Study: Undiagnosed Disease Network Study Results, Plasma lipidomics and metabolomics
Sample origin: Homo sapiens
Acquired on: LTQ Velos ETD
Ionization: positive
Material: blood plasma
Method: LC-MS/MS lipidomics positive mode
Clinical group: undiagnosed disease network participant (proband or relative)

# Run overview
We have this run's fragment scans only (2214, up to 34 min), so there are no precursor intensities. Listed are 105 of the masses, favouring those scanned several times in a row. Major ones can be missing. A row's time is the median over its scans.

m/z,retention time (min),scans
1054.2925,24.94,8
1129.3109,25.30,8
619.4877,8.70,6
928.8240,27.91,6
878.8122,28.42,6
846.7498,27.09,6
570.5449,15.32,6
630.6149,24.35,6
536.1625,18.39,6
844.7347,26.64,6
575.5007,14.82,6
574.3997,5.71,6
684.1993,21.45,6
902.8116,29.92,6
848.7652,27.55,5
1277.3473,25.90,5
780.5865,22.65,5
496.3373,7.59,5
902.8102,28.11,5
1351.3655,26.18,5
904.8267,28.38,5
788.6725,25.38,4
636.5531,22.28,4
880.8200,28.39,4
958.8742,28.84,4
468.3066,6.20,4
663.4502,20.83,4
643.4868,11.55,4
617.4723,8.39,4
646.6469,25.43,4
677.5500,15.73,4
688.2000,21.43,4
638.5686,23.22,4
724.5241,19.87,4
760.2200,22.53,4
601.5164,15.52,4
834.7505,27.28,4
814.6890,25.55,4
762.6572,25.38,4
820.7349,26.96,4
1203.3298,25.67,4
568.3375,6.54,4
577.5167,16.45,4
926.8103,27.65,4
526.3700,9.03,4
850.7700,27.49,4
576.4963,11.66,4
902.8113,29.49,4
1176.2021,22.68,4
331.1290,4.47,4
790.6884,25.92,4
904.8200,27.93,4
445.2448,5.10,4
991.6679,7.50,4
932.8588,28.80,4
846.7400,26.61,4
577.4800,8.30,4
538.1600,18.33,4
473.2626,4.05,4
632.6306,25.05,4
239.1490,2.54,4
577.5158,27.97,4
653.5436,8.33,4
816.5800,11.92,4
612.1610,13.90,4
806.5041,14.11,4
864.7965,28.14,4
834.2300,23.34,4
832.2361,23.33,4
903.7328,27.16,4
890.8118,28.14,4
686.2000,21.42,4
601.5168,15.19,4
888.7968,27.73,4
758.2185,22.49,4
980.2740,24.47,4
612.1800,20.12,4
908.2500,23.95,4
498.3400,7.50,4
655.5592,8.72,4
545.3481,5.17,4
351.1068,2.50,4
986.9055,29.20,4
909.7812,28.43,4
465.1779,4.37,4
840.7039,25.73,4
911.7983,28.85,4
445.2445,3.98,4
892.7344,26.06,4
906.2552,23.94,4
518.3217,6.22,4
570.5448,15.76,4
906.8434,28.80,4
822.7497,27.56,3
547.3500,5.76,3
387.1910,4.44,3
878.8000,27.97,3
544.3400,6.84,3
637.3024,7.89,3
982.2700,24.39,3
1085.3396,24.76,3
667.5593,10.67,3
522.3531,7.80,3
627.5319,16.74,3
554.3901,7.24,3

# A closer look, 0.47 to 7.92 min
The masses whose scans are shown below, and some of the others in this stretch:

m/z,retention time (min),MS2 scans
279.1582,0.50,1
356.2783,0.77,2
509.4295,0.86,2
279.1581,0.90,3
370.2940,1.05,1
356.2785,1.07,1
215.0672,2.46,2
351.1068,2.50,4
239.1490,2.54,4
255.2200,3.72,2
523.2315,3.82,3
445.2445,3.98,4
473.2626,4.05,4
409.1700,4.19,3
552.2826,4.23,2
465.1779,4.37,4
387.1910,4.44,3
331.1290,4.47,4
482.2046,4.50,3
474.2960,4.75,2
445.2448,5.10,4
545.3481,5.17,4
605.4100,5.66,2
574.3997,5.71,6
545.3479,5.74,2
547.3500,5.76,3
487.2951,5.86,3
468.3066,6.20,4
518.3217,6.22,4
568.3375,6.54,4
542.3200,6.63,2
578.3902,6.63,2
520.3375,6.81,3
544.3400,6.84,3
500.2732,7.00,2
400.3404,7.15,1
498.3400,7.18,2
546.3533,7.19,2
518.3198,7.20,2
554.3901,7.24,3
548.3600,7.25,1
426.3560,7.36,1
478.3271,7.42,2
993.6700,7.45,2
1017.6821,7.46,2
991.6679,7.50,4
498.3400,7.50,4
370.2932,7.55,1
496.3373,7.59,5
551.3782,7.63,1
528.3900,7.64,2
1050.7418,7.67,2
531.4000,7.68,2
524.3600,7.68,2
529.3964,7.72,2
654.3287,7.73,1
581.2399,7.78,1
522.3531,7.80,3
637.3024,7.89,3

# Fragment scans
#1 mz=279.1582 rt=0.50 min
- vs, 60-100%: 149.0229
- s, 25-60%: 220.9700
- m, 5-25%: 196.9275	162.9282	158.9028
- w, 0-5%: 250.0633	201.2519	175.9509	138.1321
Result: Ion C16H23O4+, likely [M+H]+ of C16H22O4; structure open.

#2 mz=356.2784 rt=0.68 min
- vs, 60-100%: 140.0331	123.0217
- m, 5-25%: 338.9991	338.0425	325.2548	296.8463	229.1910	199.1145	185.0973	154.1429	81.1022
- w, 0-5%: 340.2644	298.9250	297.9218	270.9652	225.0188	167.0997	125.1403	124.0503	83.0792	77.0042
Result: Best ion formula, uncertain: C20H38NO4+. This scan alone may not settle the call.

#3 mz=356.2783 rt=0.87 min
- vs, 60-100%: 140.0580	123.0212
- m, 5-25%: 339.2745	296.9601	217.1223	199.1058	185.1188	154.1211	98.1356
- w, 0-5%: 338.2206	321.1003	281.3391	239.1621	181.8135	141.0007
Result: Best ion formula, uncertain: C20H38NO4+. This scan alone may not settle the call. Some main peaks are unassigned, so the spectrum may be mixed.

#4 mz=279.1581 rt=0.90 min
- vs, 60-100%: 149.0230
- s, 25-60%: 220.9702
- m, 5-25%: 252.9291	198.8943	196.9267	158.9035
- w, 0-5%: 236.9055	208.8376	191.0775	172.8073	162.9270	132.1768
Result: Ion C16H23O4+, likely [M+H]+ of C16H22O4; structure open. This scan alone may not settle the call.

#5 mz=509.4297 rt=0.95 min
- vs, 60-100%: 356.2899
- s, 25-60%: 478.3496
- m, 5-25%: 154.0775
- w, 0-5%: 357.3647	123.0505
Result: Formula candidates: C30H57N2O4+, score 0.09. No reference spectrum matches.

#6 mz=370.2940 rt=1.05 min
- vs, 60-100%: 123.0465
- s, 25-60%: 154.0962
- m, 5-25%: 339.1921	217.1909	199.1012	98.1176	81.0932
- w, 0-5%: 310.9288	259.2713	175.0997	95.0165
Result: Best ion formula, uncertain: C21H40NO4+. This scan alone may not settle the call. Some main peaks are unassigned, so the spectrum may be mixed.

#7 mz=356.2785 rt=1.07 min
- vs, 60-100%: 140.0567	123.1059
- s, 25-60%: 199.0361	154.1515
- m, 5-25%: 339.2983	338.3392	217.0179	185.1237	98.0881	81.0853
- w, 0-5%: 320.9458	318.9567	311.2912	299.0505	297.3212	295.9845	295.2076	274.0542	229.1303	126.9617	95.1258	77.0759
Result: Best ion formula, uncertain: C20H38NO4+. This scan alone may not settle the call. Some main peaks are unassigned, so the spectrum may be mixed.

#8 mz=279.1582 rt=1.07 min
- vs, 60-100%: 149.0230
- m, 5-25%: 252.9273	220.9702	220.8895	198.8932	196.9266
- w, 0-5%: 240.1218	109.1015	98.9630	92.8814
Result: Fragment formulas: 149.0230 C8H5O3+, 109.1015 C8H13+. Ion C16H23O4+, likely [M+H]+ of C16H22O4; structure open.

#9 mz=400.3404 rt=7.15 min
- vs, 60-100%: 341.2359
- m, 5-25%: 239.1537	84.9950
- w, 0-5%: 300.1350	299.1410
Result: Ion formula C23H46NO4+; adduct and structure open. This scan alone may not settle the call. Some main peaks are unassigned, so the spectrum may be mixed.

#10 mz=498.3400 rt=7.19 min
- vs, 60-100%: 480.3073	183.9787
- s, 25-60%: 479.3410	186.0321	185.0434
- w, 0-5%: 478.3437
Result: Best ion formula, uncertain: C27H48NO7+. This scan alone may not settle the call.

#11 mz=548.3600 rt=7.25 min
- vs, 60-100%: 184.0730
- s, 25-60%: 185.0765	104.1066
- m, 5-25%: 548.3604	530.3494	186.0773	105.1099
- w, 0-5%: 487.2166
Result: A weak lead: LPC 20:3, C28H52NO7P, [M+H]+. The selected precursor is its M+2 isotope peak.

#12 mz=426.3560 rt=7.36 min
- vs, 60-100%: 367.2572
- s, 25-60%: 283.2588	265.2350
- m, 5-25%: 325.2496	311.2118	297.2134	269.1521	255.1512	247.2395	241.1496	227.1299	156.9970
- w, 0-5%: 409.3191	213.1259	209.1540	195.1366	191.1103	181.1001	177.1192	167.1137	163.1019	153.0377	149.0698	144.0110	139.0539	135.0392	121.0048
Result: Best ion formula, uncertain: C25H48NO4+. This scan alone may not settle the call. Some main peaks are unassigned, so the spectrum may be mixed.

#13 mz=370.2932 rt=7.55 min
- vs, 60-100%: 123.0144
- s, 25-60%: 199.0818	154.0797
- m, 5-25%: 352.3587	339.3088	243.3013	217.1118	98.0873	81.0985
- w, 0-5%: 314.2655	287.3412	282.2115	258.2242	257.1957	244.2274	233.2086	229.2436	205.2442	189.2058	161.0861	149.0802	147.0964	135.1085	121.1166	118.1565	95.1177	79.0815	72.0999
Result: Best ion formula, uncertain: C21H40NO4+. This scan alone may not settle the call. Some main peaks are unassigned, so the spectrum may be mixed.

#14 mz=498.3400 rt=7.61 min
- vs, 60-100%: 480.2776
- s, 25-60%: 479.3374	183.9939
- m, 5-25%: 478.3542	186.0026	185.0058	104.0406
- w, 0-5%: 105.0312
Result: Best ion formula, uncertain: C27H48NO7+. Some main peaks are unassigned, so the spectrum may be mixed.

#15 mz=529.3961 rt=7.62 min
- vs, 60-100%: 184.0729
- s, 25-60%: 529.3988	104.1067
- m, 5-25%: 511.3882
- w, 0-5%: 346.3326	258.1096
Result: Losses from the precursor: H2O to 511.3882. Formula candidates: C32H53N2O4+, score 0.81. If right, neutral C32H52N2O4, [M+H]+. If C32H53N2O4+: assigned product ions: 511.3882 C32H51N2O3+, 104.1067 C5H14NO+. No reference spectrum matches.

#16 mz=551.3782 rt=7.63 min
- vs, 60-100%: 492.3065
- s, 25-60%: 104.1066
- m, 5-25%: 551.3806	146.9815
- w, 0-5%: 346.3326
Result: Losses from the precursor: C3H9N to 492.3065. Fragments with one fitting formula: 104.1066 C5H14NO+. Often a marker: 104.1066 (choline); isomers are possible. No formula scored well. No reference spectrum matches.

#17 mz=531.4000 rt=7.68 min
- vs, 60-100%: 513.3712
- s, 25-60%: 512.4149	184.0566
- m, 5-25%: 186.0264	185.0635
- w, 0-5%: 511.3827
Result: Best ion formula, uncertain: C33H55O5+. This scan alone may not settle the call. Some main peaks are unassigned, so the spectrum may be mixed.

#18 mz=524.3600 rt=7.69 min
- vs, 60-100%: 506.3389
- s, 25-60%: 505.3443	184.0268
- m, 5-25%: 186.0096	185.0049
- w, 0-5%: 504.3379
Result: Best ion formula, uncertain: C26H53NO7P+. The selected precursor is its M+2 isotope peak.

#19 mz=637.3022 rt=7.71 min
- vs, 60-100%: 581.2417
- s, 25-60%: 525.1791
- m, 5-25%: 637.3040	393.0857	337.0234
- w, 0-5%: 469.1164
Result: Losses from the precursor: C4H8 to 581.2417. Formula candidates: C29H49O15+, score 0.76. If right, neutral C29H48O15, [M+H]+. If C29H49O15+: peaks explained: 581.2417 C25H41O15+, 525.1791 C21H33O15+. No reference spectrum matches.

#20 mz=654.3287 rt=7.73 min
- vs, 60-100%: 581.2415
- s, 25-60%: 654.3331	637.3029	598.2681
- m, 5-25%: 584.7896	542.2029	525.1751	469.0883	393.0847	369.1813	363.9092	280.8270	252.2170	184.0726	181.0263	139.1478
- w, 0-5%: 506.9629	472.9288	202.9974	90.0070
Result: Losses from the precursor: NH3 to 637.3029, C4H8 to 598.2681. Best ion formula, uncertain: C33H54NO8P2+. This spectrum alone may not be enough to confirm it.

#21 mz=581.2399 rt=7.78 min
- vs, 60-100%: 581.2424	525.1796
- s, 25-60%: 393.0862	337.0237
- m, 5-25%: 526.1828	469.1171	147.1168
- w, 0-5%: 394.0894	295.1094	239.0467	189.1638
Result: Losses from the precursor: C4H8 to 525.1796. Fragments with one fitting formula: 147.1168 C11H15+. No formula scored well. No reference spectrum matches.

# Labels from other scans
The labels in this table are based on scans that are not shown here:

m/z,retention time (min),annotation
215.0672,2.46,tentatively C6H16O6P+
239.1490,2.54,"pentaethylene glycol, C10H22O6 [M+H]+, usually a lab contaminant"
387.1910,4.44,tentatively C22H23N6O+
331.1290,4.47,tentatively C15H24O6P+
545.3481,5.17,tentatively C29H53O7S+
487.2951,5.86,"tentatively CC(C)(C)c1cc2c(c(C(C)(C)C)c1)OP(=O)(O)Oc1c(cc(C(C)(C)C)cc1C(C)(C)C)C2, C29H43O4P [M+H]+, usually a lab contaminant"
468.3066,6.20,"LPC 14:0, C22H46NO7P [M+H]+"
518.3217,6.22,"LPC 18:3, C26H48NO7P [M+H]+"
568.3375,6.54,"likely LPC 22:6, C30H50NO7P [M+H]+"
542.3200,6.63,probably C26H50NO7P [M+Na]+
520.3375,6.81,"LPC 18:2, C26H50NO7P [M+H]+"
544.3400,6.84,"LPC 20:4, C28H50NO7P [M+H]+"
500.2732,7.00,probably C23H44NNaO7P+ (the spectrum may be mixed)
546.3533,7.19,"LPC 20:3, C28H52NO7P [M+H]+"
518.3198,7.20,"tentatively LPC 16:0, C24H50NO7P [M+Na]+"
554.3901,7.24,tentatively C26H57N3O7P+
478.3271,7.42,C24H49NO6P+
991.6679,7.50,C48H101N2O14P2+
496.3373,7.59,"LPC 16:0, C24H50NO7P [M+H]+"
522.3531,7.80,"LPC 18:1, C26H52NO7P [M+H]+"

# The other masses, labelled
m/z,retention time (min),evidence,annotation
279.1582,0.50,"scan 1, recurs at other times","probably C16H22O4 [M+H]+ (perhaps background, or a peak's tail)"
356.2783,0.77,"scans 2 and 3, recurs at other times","tentatively C20H38NO4+ (perhaps background, or a peak's tail)"
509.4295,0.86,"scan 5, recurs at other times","unknown (perhaps background, or a peak's tail)"
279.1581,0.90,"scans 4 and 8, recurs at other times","probably C16H22O4 [M+H]+ (perhaps background, or a peak's tail)"
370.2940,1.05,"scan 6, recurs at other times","tentatively C21H40NO4+ (the spectrum may be mixed) (perhaps background, or a peak's tail)"
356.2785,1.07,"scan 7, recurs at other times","tentatively C20H38NO4+ (the spectrum may be mixed) (perhaps background, or a peak's tail)"
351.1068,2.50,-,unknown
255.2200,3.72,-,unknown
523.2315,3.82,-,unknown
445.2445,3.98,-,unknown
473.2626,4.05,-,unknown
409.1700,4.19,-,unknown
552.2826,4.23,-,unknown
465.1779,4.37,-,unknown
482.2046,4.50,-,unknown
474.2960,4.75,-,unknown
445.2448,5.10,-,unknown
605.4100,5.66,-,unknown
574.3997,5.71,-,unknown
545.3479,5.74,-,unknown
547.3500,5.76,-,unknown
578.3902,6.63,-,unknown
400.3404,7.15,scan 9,probably C23H46NO4+ (the spectrum may be mixed)
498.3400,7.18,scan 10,tentatively C27H48NO7+
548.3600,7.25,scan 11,perhaps an isotope peak of C28H53NO7P+
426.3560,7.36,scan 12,tentatively C25H48NO4+ (the spectrum may be mixed)
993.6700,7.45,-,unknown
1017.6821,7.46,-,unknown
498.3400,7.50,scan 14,tentatively C27H48NO7+ (the spectrum may be mixed)
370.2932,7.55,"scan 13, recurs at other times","tentatively C21H40NO4+ (the spectrum may be mixed) (perhaps background, or a peak's tail)"
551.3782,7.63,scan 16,unknown
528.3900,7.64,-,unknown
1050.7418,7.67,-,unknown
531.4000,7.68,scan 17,tentatively C33H55O5+ (the spectrum may be mixed)
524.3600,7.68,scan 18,perhaps an isotope peak of C26H53NO7P+
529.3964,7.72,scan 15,unknown
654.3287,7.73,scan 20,tentatively C33H54NO8P2+
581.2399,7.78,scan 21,unknown
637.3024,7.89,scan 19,unknown